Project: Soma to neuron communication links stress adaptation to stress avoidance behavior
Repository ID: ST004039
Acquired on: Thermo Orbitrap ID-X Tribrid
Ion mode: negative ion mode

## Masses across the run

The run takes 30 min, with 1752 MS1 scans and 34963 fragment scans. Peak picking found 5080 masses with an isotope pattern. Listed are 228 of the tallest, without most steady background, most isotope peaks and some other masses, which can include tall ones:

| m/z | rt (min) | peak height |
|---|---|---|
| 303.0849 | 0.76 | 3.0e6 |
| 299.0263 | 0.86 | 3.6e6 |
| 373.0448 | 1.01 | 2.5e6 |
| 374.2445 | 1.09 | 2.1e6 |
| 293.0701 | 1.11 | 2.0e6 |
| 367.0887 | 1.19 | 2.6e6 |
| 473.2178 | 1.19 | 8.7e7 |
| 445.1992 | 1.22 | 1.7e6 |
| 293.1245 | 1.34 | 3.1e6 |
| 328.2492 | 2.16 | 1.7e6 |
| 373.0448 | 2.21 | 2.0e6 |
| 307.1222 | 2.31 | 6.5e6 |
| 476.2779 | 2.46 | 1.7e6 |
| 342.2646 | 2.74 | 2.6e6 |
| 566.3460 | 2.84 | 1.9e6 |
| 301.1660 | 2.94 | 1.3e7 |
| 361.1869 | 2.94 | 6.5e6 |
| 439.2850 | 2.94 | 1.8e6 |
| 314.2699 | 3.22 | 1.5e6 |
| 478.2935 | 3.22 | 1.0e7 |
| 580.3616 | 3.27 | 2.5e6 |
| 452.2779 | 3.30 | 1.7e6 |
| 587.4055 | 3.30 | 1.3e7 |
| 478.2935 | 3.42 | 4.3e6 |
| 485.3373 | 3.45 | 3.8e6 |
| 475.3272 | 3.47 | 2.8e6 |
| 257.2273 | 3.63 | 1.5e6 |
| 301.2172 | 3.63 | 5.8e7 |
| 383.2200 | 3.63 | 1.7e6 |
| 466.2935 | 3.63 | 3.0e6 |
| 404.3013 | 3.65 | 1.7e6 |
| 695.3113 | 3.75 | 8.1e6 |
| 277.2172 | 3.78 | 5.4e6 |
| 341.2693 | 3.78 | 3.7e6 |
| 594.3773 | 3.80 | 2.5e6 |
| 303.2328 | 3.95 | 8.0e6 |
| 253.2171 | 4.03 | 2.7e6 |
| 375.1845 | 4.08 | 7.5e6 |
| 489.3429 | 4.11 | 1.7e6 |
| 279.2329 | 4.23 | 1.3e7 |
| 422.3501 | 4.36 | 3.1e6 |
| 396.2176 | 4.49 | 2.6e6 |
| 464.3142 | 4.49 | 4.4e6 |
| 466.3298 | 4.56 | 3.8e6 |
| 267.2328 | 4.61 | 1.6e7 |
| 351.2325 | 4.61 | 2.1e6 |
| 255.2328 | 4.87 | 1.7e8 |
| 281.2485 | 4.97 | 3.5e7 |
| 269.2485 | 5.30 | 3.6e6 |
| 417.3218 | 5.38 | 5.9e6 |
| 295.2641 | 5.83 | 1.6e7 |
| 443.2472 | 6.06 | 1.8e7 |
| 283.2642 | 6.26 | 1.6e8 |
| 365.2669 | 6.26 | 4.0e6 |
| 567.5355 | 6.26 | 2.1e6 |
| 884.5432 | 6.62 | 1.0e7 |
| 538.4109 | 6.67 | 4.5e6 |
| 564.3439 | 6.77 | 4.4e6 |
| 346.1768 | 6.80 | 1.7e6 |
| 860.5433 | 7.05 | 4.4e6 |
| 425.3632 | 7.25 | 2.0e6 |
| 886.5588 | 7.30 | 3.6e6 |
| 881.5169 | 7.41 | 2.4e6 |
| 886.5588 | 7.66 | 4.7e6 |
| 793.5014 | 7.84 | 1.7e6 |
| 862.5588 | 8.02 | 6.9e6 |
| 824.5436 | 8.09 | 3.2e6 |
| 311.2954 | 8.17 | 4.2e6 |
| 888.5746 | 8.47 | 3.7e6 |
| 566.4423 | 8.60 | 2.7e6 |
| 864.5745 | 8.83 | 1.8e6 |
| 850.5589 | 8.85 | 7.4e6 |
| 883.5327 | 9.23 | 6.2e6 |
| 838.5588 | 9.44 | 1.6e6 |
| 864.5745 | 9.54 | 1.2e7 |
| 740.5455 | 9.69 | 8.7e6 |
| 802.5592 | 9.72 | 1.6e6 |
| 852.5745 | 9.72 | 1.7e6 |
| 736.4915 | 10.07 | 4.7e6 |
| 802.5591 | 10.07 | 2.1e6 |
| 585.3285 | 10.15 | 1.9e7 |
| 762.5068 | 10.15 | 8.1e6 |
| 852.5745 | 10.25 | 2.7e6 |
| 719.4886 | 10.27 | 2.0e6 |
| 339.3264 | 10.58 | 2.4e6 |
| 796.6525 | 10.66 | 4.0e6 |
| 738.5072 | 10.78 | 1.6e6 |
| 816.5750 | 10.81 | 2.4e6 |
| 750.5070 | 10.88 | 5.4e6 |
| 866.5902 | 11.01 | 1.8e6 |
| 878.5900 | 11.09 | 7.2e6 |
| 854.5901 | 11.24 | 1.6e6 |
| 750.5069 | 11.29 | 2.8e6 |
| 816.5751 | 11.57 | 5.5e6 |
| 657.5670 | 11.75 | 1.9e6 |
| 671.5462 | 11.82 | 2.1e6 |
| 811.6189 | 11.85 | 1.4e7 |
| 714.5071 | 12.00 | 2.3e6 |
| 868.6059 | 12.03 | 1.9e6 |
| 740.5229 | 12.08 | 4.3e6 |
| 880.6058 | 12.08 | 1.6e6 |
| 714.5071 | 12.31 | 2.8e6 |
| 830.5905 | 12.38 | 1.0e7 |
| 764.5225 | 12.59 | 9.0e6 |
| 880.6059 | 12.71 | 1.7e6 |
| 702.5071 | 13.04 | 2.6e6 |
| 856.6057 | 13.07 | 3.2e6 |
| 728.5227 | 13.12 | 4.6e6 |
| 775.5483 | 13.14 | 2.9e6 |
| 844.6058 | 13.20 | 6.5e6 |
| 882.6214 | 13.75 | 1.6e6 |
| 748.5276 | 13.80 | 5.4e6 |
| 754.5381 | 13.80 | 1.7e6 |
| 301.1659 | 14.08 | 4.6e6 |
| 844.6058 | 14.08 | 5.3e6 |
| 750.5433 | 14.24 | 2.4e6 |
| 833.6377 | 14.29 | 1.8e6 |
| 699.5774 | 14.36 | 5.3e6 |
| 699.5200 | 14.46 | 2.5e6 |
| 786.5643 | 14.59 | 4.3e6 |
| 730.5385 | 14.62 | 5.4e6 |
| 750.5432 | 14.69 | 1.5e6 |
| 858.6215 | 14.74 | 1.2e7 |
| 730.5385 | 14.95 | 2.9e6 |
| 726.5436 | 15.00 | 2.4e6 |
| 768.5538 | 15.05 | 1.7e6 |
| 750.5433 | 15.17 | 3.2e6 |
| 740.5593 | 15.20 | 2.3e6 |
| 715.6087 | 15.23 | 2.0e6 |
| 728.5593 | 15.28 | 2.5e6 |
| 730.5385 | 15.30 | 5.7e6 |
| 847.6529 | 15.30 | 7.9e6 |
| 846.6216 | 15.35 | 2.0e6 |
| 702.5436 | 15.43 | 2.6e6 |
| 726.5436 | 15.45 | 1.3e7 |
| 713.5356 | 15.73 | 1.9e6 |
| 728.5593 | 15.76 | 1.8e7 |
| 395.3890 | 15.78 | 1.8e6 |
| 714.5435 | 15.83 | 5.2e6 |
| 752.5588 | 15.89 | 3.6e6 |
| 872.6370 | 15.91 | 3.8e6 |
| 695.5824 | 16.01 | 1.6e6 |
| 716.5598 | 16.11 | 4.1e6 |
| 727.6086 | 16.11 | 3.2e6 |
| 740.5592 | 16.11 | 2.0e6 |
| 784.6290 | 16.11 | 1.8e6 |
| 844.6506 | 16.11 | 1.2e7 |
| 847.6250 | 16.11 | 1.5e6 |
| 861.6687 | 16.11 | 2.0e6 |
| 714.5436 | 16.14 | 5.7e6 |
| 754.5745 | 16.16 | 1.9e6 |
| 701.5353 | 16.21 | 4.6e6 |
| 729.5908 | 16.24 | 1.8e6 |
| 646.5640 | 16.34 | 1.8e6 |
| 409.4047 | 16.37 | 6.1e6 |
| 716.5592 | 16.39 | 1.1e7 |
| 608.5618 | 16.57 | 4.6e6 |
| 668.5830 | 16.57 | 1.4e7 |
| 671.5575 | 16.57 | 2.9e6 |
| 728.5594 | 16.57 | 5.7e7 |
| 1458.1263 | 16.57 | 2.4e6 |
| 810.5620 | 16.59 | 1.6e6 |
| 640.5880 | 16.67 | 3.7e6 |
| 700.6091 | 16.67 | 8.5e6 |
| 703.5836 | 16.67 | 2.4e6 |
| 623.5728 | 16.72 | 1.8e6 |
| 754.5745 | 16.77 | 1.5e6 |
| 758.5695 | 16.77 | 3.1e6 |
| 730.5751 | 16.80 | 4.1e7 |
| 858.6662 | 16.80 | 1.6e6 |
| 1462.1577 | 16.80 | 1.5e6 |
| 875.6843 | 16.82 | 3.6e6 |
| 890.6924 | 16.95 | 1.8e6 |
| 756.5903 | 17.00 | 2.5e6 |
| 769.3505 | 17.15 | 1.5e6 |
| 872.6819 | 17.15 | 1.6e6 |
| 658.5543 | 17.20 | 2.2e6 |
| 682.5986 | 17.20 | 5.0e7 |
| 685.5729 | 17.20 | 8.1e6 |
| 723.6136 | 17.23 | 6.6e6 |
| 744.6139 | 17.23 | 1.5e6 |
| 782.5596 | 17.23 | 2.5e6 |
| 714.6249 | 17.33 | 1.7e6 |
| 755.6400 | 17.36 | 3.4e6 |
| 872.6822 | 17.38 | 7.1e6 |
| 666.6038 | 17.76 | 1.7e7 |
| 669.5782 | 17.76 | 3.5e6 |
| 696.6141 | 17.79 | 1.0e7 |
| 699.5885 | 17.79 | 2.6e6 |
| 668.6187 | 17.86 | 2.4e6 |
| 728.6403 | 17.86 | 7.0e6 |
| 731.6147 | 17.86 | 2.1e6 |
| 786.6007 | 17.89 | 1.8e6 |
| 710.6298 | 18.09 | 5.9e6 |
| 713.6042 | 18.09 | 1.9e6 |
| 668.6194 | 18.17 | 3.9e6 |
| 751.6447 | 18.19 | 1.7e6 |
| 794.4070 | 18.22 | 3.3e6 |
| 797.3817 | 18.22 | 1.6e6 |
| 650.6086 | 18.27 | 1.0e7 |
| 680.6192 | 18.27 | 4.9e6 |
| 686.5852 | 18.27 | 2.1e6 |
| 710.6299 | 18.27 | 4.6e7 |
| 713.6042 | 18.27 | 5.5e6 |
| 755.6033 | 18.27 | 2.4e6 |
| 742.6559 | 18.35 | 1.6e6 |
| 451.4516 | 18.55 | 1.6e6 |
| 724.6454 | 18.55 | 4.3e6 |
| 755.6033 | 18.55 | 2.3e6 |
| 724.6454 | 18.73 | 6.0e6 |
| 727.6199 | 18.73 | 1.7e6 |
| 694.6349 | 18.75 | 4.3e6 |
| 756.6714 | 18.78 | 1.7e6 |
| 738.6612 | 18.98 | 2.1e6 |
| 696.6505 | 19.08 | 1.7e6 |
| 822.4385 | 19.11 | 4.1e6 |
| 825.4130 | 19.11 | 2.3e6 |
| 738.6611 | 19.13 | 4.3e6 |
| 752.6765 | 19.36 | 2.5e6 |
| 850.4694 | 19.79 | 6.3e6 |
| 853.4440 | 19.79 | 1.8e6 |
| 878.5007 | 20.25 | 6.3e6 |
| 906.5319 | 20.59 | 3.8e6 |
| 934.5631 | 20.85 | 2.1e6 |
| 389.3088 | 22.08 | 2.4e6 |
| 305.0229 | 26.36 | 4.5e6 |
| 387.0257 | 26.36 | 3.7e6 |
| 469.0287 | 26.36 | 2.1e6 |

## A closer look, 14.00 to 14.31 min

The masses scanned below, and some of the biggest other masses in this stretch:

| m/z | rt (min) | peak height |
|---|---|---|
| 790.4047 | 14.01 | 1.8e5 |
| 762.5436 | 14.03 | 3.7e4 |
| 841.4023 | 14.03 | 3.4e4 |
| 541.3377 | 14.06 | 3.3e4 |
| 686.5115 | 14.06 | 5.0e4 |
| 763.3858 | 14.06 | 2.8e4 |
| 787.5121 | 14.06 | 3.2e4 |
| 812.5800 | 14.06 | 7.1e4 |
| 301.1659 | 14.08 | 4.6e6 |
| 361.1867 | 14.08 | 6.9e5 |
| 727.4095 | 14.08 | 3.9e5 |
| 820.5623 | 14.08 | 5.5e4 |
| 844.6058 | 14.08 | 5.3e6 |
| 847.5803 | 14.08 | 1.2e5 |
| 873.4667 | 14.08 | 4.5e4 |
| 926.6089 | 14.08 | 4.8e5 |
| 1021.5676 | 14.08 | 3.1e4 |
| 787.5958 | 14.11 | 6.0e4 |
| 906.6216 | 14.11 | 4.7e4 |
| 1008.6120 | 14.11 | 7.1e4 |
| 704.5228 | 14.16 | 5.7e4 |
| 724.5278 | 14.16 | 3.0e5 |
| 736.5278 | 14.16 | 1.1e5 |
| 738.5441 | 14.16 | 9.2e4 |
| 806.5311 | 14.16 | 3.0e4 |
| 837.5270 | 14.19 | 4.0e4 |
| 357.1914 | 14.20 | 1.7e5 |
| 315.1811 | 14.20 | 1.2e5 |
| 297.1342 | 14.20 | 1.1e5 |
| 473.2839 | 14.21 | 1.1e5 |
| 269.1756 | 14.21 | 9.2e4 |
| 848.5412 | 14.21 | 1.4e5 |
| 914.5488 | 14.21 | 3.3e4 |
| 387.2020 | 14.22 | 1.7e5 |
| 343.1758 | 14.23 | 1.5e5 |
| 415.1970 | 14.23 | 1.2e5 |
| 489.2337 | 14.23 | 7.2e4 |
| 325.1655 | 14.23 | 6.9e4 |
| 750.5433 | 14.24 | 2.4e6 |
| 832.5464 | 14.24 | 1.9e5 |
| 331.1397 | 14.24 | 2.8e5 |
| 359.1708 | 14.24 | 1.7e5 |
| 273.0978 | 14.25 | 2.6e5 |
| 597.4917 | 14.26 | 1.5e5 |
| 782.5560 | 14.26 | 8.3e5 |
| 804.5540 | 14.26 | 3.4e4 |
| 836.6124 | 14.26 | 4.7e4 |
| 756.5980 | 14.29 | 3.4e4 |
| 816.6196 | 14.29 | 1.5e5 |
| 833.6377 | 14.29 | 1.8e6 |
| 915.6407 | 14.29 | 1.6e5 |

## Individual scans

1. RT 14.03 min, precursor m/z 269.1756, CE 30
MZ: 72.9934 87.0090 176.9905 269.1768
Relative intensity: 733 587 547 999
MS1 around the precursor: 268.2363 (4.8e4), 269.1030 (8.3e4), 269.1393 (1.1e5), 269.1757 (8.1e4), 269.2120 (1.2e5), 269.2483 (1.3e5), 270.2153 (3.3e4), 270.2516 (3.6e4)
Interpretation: Best ion formula, uncertain: C15H25O4-. The spectrum may be mixed.
Fragment ions: 269.1768 = precursor | 87.0090 = C3H3O3- | 72.9934 = C2HO3-

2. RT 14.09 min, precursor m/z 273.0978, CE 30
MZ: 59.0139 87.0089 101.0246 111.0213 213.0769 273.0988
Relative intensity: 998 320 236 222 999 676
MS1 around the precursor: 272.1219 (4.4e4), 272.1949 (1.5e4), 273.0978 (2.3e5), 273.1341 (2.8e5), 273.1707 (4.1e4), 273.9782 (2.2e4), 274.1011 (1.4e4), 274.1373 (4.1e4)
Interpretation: The ion is C12H17O7-.
Fragment ions: 273.0988 = precursor | 213.0769 = C10H13O5- | 101.0246 = C4H5O3- | 87.0089 = C3H3O3- | 59.0139 = C2H3O2-

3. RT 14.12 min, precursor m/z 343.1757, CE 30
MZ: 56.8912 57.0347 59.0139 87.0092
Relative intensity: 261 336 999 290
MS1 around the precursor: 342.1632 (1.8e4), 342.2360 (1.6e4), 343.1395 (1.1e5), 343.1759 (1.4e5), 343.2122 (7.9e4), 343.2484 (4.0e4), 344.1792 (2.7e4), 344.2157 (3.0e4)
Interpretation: The ion is C17H27O7-.
Fragment ions: 87.0092 = C3H3O3- | 59.0139 = C2H3O2- | 57.0347 = C3H5O-

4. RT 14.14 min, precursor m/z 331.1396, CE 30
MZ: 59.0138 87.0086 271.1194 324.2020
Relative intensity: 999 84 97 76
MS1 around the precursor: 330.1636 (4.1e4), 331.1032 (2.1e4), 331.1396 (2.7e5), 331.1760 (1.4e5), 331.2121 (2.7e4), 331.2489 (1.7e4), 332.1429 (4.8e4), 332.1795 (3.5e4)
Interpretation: The ion is C15H23O8-.
Fragment ions: 271.1194 = C13H19O6- | 87.0086 = C3H3O3- | 59.0138 = C2H3O2-

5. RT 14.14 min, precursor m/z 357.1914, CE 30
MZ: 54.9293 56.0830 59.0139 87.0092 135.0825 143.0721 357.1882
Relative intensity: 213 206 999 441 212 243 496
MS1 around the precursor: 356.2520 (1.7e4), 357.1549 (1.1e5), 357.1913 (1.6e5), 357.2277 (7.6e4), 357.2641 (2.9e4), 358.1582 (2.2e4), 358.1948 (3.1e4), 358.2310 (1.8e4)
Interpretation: The ion is C18H29O7-.
Fragment ions: 357.1882 = precursor | 143.0721 = C7H11O3- | 135.0825 = C9H11O- | 87.0092 = C3H3O3- | 59.0139 = C2H3O2-

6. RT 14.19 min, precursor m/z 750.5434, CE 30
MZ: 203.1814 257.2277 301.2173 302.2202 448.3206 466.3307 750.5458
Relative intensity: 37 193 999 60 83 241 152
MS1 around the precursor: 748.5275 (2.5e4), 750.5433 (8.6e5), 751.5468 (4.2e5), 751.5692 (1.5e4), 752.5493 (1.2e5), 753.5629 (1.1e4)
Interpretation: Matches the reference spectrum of PE O-38:5: C43H78NO7P, ion [M-H]-. Only the total of carbons and double bonds is known.
Fragment ions: 750.5458 = precursor | 466.3307 = C23H49NO6P- | 301.2173 = C20H29O2- | 257.2277 = C19H29- | 203.1814 = C15H23-

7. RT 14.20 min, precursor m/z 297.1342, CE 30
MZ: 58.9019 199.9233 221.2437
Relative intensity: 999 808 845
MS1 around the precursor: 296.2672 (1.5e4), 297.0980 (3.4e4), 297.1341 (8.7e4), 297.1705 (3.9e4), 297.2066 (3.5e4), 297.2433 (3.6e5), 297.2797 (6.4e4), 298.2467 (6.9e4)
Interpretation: Best ion formula, uncertain: C15H21O6-. This scan alone may not settle the call. The spectrum may be mixed.

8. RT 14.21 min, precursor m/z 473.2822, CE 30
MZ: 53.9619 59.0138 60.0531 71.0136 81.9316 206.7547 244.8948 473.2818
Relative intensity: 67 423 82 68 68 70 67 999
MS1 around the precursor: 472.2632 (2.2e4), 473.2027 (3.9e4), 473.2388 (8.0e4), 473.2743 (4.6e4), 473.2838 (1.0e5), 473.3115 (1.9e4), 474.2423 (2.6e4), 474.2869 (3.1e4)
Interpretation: Ranked ion formulas (unconfirmed): C28H42O4P-, score 0.25. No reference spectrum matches. The spectrum may be mixed.

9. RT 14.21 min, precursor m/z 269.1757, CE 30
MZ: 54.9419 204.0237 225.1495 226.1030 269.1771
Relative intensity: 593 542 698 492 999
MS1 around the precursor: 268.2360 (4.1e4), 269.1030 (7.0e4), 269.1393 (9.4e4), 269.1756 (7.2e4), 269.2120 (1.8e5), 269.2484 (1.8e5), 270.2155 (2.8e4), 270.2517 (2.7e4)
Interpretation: Best ion formula, uncertain: C15H25O4-. The spectrum may be mixed.

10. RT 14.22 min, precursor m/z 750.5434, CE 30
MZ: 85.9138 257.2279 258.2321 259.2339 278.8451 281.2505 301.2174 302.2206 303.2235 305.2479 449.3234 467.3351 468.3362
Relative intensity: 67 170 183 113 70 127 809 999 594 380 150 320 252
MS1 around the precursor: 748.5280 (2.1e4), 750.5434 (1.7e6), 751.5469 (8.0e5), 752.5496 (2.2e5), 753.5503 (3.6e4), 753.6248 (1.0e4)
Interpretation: The ion is C43H77NO7P-.

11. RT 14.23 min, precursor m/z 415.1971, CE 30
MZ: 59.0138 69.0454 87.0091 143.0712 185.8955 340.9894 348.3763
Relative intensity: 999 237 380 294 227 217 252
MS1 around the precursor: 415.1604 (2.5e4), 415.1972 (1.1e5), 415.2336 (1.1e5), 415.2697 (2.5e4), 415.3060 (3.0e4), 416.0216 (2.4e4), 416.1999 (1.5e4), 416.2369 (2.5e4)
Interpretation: Best ion formula, uncertain: C20H31O9-. The spectrum may be mixed.
Fragment ions: 143.0712 = C7H11O3- | 87.0091 = C3H3O3- | 59.0138 = C2H3O2-

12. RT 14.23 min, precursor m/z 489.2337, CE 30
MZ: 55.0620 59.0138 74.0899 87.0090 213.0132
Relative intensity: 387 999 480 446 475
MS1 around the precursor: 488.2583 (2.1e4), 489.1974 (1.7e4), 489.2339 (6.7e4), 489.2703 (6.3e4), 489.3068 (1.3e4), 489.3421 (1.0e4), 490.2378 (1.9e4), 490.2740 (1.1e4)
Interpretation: Best ion formula, uncertain: C23H37O11-. This scan alone may not settle the call. The spectrum may be mixed.
Fragment ions: 87.0090 = C3H3O3- | 59.0138 = C2H3O2-

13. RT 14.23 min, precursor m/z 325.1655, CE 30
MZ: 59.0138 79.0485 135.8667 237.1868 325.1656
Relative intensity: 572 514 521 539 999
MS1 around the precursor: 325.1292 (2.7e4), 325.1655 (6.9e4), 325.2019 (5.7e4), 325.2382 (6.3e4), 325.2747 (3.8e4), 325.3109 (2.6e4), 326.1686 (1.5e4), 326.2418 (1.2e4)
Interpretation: The ion is C17H25O6-. This ion alone may not settle the call.
Fragment ions: 325.1656 = precursor | 237.1868 = C15H25O2- | 59.0138 = C2H3O2-

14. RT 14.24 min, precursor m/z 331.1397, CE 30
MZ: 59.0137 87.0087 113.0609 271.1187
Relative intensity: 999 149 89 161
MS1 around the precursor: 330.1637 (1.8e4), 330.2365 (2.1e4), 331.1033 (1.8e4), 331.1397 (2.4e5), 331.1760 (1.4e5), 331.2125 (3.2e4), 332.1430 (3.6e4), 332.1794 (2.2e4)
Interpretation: The ion is C15H23O8-.
Fragment ions: 271.1187 = C13H19O6- | 113.0609 = C6H9O2- | 87.0087 = C3H3O3- | 59.0137 = C2H3O2-

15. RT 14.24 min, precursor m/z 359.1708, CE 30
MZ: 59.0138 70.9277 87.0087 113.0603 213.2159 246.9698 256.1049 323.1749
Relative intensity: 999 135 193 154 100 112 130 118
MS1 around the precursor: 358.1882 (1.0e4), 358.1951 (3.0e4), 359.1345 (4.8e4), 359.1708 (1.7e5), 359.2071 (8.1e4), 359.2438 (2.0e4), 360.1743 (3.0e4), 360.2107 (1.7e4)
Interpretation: The ion is C17H27O8-.
Fragment ions: 113.0603 = C6H9O2- | 87.0087 = C3H3O3- | 59.0138 = C2H3O2-

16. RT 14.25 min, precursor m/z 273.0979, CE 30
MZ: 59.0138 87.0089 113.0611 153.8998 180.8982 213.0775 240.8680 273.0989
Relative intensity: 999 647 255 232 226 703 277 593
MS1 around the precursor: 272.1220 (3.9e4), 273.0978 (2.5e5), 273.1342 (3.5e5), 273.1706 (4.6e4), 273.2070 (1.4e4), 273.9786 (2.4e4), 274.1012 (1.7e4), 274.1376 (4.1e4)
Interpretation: The ion is C12H17O7-.
Fragment ions: 273.0989 = precursor | 213.0775 = C10H13O5- | 113.0611 = C6H9O2- | 87.0089 = C3H3O3- | 59.0138 = C2H3O2-

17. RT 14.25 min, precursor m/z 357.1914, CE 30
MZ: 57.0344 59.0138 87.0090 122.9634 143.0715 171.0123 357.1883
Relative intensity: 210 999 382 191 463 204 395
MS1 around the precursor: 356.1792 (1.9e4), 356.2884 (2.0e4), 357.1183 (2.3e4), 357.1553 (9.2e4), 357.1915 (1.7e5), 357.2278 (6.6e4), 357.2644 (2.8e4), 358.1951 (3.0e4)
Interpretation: The ion is C18H29O7-.
Fragment ions: 357.1883 = precursor | 143.0715 = C7H11O3- | 87.0090 = C3H3O3- | 59.0138 = C2H3O2- | 57.0344 = C3H5O-

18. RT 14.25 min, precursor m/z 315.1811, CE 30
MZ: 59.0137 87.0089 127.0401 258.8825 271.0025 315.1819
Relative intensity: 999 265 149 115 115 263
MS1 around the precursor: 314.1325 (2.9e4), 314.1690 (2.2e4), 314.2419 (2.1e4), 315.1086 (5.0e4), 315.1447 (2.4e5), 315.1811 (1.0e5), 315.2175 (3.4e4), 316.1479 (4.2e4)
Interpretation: The ion is C16H27O6-.
Fragment ions: 315.1819 = precursor | 127.0401 = C6H7O3- | 87.0089 = C3H3O3- | 59.0137 = C2H3O2-

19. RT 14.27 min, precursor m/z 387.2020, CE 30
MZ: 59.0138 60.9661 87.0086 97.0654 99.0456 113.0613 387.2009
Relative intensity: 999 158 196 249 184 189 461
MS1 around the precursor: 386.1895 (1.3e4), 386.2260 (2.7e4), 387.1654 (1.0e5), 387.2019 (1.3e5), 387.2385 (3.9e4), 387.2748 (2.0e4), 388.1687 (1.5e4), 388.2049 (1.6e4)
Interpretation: The ion is C19H31O8-.
Fragment ions: 387.2009 = precursor | 113.0613 = C6H9O2- | 99.0456 = C5H7O2- | 97.0654 = C6H9O- | 87.0086 = C3H3O3- | 59.0138 = C2H3O2-

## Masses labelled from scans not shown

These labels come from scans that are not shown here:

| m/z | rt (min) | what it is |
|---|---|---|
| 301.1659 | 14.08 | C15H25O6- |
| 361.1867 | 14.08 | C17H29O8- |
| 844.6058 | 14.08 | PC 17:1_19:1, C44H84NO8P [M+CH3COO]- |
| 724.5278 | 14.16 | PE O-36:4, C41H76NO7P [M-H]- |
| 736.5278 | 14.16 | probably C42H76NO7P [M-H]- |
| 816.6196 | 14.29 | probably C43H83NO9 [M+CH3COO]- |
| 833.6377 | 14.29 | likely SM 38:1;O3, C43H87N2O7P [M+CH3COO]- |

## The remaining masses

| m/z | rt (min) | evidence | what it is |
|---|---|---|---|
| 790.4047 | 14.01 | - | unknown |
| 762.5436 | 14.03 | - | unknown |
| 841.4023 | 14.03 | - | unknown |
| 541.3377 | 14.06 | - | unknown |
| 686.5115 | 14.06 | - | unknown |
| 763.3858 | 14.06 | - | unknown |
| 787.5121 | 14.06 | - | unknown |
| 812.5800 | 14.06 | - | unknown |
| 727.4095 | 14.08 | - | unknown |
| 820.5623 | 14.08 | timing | probably [M+Cl]- of the molecule that gives 844.6058 (PC 17:1_19:1) |
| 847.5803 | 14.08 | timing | probably [M+NO3]- of the molecule that gives 844.6058 (PC 17:1_19:1) |
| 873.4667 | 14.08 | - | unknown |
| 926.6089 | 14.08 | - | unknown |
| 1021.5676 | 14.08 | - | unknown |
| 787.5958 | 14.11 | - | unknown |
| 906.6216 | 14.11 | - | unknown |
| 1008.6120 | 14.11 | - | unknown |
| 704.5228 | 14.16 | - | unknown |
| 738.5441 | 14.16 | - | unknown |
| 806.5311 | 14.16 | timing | probably [M-H+CH3COONa]- of the molecule that gives 724.5278 (PE O-36:4) |
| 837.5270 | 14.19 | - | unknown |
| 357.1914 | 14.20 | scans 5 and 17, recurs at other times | C18H29O7- (perhaps background, or a peak's tail) |
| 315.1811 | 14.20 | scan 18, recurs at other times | C16H27O6- (perhaps background, or a peak's tail) |
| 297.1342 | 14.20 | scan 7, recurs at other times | tentatively C15H21O6- (the spectrum may be mixed) (perhaps background, or a peak's tail) |
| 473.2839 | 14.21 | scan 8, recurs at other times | unknown (perhaps background, or a peak's tail) |
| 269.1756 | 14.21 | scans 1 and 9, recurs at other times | tentatively C15H25O4- (the spectrum may be mixed) (perhaps background, or a peak's tail) |
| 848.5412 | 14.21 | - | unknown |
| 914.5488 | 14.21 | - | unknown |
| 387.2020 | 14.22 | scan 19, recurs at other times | C19H31O8- (perhaps background, or a peak's tail) |
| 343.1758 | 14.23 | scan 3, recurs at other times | C17H27O7- (perhaps background, or a peak's tail) |
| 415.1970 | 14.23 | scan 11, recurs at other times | tentatively C20H31O9- (the spectrum may be mixed) (perhaps background, or a peak's tail) |
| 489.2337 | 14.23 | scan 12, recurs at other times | tentatively C23H37O11- (the spectrum may be mixed) (perhaps background, or a peak's tail) |
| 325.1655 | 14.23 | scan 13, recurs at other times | probably C17H25O6- (perhaps background, or a peak's tail) |
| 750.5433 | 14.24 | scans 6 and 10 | putatively PE O-38:5, C43H78NO7P [M-H]- |
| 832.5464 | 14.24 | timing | probably [M-H+CH3COONa]- of the molecule that gives 750.5433 (putatively PE O-38:5) |
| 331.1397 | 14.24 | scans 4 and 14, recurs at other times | C15H23O8- (perhaps background, or a peak's tail) |
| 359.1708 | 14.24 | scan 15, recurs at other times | C17H27O8- (perhaps background, or a peak's tail) |
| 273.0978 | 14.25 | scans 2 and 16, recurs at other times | C12H17O7- (perhaps background, or a peak's tail) |
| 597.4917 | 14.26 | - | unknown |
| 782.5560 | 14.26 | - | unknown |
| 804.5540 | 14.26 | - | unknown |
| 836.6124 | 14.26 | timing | probably [M+NO3]- of the molecule that gives 833.6377 (likely SM 38:1;O3) |
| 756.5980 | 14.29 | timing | probably [M-H]- of the molecule that gives 816.6196 (C43H83NO9) |
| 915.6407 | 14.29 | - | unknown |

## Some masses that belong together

- At 14.08 min, 3 masses probably come from one molecule, PC 17:1_19:1 (C44H84NO8P): 844.6058 [M+CH3COO]-, 820.5623 [M+Cl]- and 847.5803 [M+NO3]-.
- At 14.16 min, 2 masses probably come from one molecule, PE O-36:4 (C41H76NO7P): 724.5278 [M-H]- and 806.5311 [M-H+CH3COONa]-.
- At 14.24 min, 2 masses probably come from one molecule, putatively PE O-38:5 (C43H78NO7P): 750.5433 [M-H]- and 832.5464 [M-H+CH3COONa]-.
- At 14.29 min, 2 masses probably come from one molecule, likely SM 38:1;O3 (C43H87N2O7P): 833.6377 [M+CH3COO]- and 836.6124 [M+NO3]-.
- At 14.29 min, 2 masses probably come from one molecule, C43H83NO9: 816.6196 [M+CH3COO]- and 756.5980 [M-H]-.